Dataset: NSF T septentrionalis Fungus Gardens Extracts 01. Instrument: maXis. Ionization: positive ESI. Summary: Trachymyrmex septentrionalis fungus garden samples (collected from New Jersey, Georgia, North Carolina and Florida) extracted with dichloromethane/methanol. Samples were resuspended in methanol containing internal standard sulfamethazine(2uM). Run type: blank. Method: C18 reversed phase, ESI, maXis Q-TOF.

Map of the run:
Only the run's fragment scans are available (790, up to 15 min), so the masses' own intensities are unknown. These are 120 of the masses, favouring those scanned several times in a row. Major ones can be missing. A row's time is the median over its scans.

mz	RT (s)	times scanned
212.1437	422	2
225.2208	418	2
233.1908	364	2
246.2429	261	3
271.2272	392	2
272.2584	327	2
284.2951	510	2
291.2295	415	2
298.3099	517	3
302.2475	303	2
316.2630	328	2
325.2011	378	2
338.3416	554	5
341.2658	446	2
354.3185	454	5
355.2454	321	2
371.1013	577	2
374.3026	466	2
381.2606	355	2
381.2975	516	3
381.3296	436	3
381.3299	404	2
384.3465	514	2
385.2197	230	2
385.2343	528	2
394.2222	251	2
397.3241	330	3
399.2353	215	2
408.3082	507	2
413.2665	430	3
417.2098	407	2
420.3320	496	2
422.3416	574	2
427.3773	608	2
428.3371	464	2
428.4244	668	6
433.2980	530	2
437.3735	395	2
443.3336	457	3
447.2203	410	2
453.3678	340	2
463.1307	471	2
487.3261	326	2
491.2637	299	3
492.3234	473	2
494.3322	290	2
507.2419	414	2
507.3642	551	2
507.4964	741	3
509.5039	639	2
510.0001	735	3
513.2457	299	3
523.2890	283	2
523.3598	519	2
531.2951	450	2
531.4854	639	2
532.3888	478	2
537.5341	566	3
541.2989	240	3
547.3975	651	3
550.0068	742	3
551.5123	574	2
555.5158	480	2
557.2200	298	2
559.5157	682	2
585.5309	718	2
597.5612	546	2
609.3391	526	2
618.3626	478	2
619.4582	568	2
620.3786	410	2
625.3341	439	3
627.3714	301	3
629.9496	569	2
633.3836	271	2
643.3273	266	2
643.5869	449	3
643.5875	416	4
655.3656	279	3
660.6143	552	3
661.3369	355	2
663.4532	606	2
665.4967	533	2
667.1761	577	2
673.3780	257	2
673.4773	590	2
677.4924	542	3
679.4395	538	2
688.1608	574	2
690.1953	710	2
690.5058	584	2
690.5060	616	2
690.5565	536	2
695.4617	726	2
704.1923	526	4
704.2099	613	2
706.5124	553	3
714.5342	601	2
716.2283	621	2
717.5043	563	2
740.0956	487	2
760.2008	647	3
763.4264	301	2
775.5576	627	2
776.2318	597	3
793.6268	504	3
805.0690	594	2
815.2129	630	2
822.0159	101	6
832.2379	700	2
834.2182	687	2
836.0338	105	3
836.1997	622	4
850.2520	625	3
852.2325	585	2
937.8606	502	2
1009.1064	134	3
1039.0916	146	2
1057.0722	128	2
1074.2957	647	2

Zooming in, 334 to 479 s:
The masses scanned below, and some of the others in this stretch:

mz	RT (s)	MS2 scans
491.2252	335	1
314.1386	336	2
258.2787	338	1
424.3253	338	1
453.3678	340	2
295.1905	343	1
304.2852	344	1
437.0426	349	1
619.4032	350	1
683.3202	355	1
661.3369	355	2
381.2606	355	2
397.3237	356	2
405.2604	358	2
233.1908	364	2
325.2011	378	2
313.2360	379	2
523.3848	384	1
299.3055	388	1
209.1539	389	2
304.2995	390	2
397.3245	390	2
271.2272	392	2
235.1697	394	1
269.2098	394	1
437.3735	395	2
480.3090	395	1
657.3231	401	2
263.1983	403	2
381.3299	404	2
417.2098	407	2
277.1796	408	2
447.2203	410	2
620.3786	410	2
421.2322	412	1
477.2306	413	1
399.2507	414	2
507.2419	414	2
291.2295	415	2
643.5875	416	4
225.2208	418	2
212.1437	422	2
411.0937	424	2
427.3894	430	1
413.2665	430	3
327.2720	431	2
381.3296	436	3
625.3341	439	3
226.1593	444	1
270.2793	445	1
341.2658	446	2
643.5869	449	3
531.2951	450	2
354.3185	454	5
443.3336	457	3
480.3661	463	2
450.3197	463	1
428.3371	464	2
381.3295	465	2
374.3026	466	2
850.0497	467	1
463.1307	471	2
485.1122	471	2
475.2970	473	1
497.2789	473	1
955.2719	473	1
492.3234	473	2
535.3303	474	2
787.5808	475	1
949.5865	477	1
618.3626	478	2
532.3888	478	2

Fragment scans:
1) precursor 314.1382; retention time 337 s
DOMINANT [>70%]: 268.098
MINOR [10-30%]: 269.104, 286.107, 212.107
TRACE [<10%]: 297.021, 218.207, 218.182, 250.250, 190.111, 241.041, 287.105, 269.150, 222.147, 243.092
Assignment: [M+H]+ of C18H19NO4, probably Coumarin 314, CCOC(=O)c1cc2cc3c4c(c2oc1=O)CCCN4CCC3. Estimated probability 0.84. Likely class: Coumarins and derivatives. A better scan would help confirm this.
Assigned peaks:
  286.107: C16H16NO4+ (C2H4 lost)
  268.098: C16H14NO3+ (C2H6O lost)
  212.107: C14H14NO+
Candidates for C18H19NO4 [M+H]+, with the chance of each:
  Coumarin 314, CCOC(=O)c1cc2cc3c4c(c2oc1=O)CCCN4CCC3 0.84
  none of these 0.16

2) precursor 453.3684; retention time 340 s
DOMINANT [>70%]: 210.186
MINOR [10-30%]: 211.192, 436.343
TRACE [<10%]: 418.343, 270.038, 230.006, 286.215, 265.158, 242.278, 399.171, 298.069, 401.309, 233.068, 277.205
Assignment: Tentative composition C26H49N2O4+. Estimated probability 0.81.
Assigned peaks:
  436.343: C26H46NO4+ (NH3 lost)
  210.186: C13H24NO+

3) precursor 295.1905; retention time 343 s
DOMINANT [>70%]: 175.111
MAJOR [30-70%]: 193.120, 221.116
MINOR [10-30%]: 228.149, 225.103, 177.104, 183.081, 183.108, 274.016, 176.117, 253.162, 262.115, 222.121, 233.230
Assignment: Tentative composition C17H27O4+.

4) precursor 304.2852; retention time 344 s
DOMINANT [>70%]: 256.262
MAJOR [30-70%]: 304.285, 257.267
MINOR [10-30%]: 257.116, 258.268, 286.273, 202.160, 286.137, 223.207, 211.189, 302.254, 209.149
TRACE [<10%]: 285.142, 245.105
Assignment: Tentative composition C17H38NO3+. A better scan would help confirm this.

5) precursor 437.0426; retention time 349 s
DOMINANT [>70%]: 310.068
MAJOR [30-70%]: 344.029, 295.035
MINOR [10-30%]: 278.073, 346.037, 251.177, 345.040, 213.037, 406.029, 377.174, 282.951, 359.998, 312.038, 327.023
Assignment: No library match. Candidate ion formulas, none certain: C19H12F3N2O5S+, score 0.31.

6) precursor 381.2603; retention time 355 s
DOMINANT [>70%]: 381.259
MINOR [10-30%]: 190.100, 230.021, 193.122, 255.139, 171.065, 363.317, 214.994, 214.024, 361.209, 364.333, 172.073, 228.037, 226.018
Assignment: Tentative composition C20H38NaO5+. This ion alone may not settle the call.

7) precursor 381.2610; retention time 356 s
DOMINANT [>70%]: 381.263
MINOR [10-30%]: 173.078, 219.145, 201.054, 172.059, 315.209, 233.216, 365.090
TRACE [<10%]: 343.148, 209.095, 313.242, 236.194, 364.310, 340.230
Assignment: Tentative composition C20H38NaO5+. This ion alone may not settle the call.

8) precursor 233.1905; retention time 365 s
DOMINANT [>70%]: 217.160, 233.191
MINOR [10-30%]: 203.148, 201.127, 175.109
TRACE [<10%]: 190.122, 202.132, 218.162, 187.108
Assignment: Tentative composition C16H25O+. This spectrum alone may not be enough to confirm it.

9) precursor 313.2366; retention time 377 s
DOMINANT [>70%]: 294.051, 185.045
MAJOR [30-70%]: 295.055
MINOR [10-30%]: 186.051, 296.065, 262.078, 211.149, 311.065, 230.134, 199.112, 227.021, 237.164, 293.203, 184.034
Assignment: Tentative composition C18H33O4+. This ion alone may not settle the call. Much of the strong signal is not assigned to this ion.

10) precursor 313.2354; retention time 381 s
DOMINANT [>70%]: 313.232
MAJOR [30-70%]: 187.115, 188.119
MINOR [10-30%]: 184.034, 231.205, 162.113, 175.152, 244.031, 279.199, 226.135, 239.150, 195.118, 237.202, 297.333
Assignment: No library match. No formula scored well.

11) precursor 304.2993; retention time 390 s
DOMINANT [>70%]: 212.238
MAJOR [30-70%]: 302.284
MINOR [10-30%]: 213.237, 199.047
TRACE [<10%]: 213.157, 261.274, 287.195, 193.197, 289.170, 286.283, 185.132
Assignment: Ion formula C21H38N+; adduct and structure open. Estimated probability 0.98. Likely class: Benzene and substituted derivatives.
Assigned peaks:
  212.238: C14H30N+ (C7H8 lost)

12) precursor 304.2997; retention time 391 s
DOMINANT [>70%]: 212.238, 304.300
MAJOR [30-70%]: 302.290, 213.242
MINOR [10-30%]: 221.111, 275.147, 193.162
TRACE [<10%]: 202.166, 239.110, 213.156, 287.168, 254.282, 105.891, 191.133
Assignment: Ion formula C21H38N+; adduct and structure open.

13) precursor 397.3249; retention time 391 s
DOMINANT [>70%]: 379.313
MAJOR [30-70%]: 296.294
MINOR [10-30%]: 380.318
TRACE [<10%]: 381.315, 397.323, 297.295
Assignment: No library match. Candidate ion formulas, none certain: C23H45N2OS+, score 0.08. Losses from the precursor: H2O to 379.313.

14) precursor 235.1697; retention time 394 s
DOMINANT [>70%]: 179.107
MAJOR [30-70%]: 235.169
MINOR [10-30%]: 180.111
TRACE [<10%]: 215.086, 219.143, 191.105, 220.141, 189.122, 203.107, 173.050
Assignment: Tentative composition C15H23O2+. A better scan would help confirm this. Estimated probability 0.69.
Assigned peaks:
  235.169: precursor
  179.107: C11H15O2+ (C4H8 lost)

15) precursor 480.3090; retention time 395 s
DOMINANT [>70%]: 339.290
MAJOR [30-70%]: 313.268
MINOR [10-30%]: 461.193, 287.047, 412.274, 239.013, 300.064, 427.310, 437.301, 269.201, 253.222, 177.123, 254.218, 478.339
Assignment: Lipid: LPE 18:1 (C23H46NO7P, [M+H]+).
Assigned peaks:
  437.301: C22H46O6P+ (HNCO lost)
  339.290: C21H39O3+

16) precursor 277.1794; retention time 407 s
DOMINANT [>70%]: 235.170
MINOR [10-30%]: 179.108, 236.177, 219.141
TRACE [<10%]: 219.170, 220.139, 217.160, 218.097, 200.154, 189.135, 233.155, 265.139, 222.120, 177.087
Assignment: C17H25O3+; most likely C17H24O3 as [M+H]+. No structure assigned. A better scan would help confirm this. Estimated probability 0.80.
Assigned peaks:
  236.177: C15H24O2+•
  235.170: C15H23O2+ (C2H2O lost)
Candidates for C17H24O3 [M+H]+, with the chance of each:
  (2,6-ditert-butyl-4-formylphenyl) acetate, CC(=O)Oc1c(C(C)(C)C)cc(C=O)cc1C(C)(C)C 0.08
  CC(=O)Oc1c(C)cc2c(c1O)C(C)CCC2C(C)C 0.03
  (2,4-ditert-butyl-6-formylphenyl) acetate, CC(=O)Oc1c(C=O)cc(C(C)(C)C)cc1C(C)(C)C 0.03
  none of these 0.86

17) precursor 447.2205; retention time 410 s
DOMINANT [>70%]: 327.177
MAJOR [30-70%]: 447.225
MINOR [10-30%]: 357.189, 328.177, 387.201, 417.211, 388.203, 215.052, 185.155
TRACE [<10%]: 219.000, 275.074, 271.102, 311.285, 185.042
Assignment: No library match. No formula scored well. Losses from the precursor: CH2O to 417.211, C2H4O2 to 387.201.

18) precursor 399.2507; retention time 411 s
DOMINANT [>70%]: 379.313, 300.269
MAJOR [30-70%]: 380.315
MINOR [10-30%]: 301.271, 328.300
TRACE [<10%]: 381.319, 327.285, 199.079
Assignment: Tentative composition C18H40O7P+. A better scan would help confirm this.

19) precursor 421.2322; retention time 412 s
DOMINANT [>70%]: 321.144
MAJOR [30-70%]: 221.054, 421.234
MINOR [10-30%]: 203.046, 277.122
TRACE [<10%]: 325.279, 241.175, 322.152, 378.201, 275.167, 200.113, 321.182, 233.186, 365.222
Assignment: Tentatively Tri(butoxyethyl)phosphate, CCCCOCCOP(=O)(OCCOCCCC)OCCOCCCC or a related isomer (C18H39O7P, [M+Na]+). Estimated probability 0.67. Likely class: Organic phosphoric acids and derivatives.
Assigned peaks:
  421.234: precursor
  321.182: C15H30O5P+
  321.144: C12H27NaO6P+
  221.054: C6H15NaO5P+
Candidates for C18H39O7P [M+Na]+, with the chance of each:
  Tri(butoxyethyl)phosphate, CCCCOCCOP(=O)(OCCOCCCC)OCCOCCCC 0.75
  none of these 0.25

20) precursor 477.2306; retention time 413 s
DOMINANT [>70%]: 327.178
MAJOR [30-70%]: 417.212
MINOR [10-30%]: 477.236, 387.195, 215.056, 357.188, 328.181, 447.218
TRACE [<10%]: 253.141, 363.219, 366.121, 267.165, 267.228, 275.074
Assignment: Tentative composition C20H38NaO11+. Estimated probability 0.59.
Assigned peaks:
  477.236: precursor
  447.218: C19H36NaO10+ (CH2O lost)
  417.212: C20H33O9+
  357.188: C16H30NaO7+
  327.178: C15H28NaO6+
  275.074: C9H16NaO8+
  267.228: C15H32NaO2+
  253.141: C12H22NaO4+
  215.056: C9H11O6+

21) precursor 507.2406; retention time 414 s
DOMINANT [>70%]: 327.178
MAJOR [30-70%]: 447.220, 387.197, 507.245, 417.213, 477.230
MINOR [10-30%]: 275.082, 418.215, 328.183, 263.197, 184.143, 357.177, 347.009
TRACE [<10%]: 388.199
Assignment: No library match. No formula scored well. Losses from the precursor: CH2O to 477.230, C2H4O2 to 447.220, C6H12O6 to 327.178.

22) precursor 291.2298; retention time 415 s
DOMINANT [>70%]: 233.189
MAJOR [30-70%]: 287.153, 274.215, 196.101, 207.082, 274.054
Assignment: Tentative composition C19H31O2+. A better scan would help confirm this.

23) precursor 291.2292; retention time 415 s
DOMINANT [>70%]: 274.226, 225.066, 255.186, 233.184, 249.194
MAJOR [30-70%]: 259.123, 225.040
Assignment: Tentative composition C17H32NaO2+. This ion alone may not settle the call.

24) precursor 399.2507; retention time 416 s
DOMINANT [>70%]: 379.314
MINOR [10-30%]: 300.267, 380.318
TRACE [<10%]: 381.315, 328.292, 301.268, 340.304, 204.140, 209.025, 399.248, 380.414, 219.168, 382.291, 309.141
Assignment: Appears at about the same time as scan 19, and the two masses fit one molecule, C18H39O7P, as [M+Na]+ there and [M+H]+ here. So this ion is probably C18H40O7P+.

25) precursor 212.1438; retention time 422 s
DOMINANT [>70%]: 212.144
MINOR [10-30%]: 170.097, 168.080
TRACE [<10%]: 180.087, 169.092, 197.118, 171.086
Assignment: Ion formula C15H18N+; adduct and structure open. A better scan would help confirm this. Estimated probability 0.94.
Assigned peaks:
  212.144: precursor
  170.097: C12H12N+ (C3H6 lost)
  168.080: C12H10N+ (C3H8 lost)

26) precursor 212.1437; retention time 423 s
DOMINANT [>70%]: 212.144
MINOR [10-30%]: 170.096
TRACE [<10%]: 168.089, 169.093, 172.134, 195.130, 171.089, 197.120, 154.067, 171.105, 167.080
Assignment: Ion formula C15H18N+; adduct and structure open. Estimated probability 0.96.
Assigned peaks:
  212.144: precursor
  170.096: C12H12N+ (C3H6 lost)

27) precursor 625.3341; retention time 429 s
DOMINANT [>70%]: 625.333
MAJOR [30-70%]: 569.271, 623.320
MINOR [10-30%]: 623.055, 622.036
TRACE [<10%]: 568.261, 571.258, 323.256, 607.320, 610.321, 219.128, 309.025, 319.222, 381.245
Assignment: Tentative composition C34H50NaO9+.

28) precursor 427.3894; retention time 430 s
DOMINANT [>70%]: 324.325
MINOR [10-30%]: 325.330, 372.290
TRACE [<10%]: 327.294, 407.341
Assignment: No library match. Candidate ion formulas, none certain: C25H51N2O3+, score 0.13.

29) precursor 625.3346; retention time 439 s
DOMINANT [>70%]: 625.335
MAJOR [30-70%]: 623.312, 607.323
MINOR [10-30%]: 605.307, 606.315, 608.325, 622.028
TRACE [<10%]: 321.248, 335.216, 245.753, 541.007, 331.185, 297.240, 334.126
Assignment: Tentative composition C34H50NaO9+.

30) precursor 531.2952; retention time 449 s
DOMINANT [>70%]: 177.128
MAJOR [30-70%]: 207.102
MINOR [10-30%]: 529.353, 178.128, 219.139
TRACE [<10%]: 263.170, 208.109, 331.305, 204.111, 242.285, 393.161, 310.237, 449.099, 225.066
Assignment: Ion formula C30H43O8+; adduct and structure open. Estimated probability 0.94.
Assigned peaks:
  219.139: C14H19O2+
  207.102: C12H15O3+
  177.128: C12H17O+

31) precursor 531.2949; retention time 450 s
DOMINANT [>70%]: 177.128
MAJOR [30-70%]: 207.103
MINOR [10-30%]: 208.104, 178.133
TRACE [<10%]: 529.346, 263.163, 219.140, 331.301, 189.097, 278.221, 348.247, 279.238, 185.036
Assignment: Ion formula C30H43O8+; adduct and structure open. A better scan would help confirm this. Estimated probability 0.92.
Assigned peaks:
  331.301: C23H39O+
  263.163: C16H23O3+
  177.128: C12H17O+

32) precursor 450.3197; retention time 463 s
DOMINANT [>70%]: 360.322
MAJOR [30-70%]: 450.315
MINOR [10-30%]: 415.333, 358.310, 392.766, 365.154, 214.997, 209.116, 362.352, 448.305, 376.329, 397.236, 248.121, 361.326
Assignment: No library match. Candidate ion formulas, none certain: C26H44NO5+, score 0.25.

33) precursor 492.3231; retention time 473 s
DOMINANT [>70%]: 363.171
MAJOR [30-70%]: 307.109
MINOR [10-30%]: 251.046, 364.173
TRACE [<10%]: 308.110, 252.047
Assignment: [M+NH4]+ of C28H43O4P; best candidate, uncertain: bis(2,4-ditert-butylphenyl) hydrogen phosphate, CC(C)(C)c1ccc(OP(=O)(O)Oc2ccc(C(C)(C)C)cc2C(C)(C)C)c(C(C)(C)C)c1. Estimated probability 0.63. Likely class: Organic phosphoric acids and derivatives.
Assigned peaks:
  363.171: C20H28O4P+
  307.109: C16H20O4P+
  251.046: C12H12O4P+
Candidates for C28H43O4P [M+NH4]+, with the chance of each:
  bis(2,4-ditert-butylphenyl) hydrogen phosphate, CC(C)(C)c1ccc(OP(=O)(O)Oc2ccc(C(C)(C)C)cc2C(C)(C)C)c(C(C)(C)C)c1 0.63
  bis(2,6-ditert-butylphenyl) hydrogen phosphate, CC(C)(C)c1cccc(C(C)(C)C)c1OP(=O)(O)Oc1c(C(C)(C)C)cccc1C(C)(C)C 0.04
  bis(3,5-ditert-butylphenyl) hydrogen phosphate, CC(C)(C)c1cc(OP(=O)(O)Oc2cc(C(C)(C)C)cc(C(C)(C)C)c2)cc(C(C)(C)C)c1 0.03
  none of these 0.30

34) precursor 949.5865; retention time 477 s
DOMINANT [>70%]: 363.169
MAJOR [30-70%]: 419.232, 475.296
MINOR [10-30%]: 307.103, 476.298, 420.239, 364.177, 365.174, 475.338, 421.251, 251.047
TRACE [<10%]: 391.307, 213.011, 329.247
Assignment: Appears at about the same time as scan 33, and together they fit one molecule, C28H43O4P, as [M+NH4]+ there and [2M+H]+ here. [2M+H]+ of C28H43O4P; best candidate, uncertain: bis(2,4-ditert-butylphenyl) hydrogen phosphate, CC(C)(C)c1ccc(OP(=O)(O)Oc2ccc(C(C)(C)C)cc2C(C)(C)C)c(C(C)(C)C)c1. This ion alone may not settle the call. Estimated probability 0.52.
Assigned peaks:
  419.232: C17H41O7P2+
  363.169: C13H33O7P2+
  329.247: C22H33O2+
  251.047: C12H12O4P+

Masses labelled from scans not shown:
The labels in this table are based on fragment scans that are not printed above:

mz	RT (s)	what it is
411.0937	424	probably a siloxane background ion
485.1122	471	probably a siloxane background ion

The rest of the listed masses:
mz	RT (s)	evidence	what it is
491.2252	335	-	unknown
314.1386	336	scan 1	likely Coumarin 314, C18H19NO4 [M+H]+, usually a lab contaminant
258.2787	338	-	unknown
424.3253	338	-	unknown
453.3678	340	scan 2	tentatively C26H49N2O4+
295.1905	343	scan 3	tentatively C17H27O4+
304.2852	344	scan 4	tentatively C17H38NO3+
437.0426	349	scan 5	unknown
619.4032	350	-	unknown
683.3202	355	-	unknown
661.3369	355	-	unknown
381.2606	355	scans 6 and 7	tentatively C20H38NaO5+
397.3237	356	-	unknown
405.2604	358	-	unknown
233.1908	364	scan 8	tentatively C16H25O+
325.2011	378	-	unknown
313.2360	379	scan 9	tentatively C18H33O4+ (the spectrum may be mixed)
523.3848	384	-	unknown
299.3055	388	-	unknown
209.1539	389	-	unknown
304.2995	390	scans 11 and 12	C21H38N+
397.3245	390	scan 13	unknown
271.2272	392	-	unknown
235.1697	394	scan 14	tentatively C15H23O2+
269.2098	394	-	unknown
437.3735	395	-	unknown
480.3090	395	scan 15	LPE 18:1, C23H46NO7P [M+H]+
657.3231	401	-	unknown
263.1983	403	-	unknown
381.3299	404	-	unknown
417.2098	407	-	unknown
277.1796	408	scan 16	probably C17H24O3 [M+H]+
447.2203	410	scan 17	unknown
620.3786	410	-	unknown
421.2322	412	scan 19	tentatively Tri(butoxyethyl)phosphate or an isomer, C18H39O7P [M+Na]+, usually a lab contaminant
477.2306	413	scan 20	tentatively C20H38NaO11+
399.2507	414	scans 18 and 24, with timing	probably [M+H]+ of the molecule that gives 421.2322 (tentatively Tri(butoxyethyl)phosphate or an isomer), usually a lab contaminant
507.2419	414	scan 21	unknown
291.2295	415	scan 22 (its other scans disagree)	tentatively C19H31O2+
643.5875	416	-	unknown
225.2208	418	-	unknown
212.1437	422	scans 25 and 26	probably C15H18N+
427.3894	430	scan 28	unknown
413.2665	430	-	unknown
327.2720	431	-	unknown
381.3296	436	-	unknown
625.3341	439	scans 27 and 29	tentatively C34H50NaO9+
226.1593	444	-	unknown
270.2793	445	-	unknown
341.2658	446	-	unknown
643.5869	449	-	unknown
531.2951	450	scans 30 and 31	C30H43O8+
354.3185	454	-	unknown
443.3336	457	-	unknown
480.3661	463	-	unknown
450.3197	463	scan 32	unknown
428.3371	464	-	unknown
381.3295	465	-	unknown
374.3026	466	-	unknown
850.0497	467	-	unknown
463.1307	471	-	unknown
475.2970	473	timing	probably [M+H]+ of the molecule that gives 492.3234 (C28H43O4P), usually a lab contaminant
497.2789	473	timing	probably [M+Na]+ of the molecule that gives 492.3234 (C28H43O4P), usually a lab contaminant
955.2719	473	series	likely an ethoxylated polymer, one of a series with steps of C2H4O
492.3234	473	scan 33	tentatively bis(2,4-ditert-butylphenyl) hydrogen phosphate, C28H43O4P [M+NH4]+, usually a lab contaminant
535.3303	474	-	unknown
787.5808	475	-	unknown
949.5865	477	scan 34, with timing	probably [2M+H]+ of the molecule that gives 492.3234 (C28H43O4P), usually a lab contaminant
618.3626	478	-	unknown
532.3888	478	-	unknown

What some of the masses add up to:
- At 412 s, 2 masses probably come from one molecule, tentatively Tri(butoxyethyl)phosphate or an isomer (C18H39O7P), usually a lab contaminant: 421.2322 [M+Na]+ and 399.2507 [M+H]+.
- At 473 s, 4 masses probably come from one molecule, tentatively bis(2,4-ditert-butylphenyl) hydrogen phosphate (C28H43O4P), usually a lab contaminant: 492.3234 [M+NH4]+, 475.2970 [M+H]+, 497.2789 [M+Na]+ and 949.5865 [2M+H]+.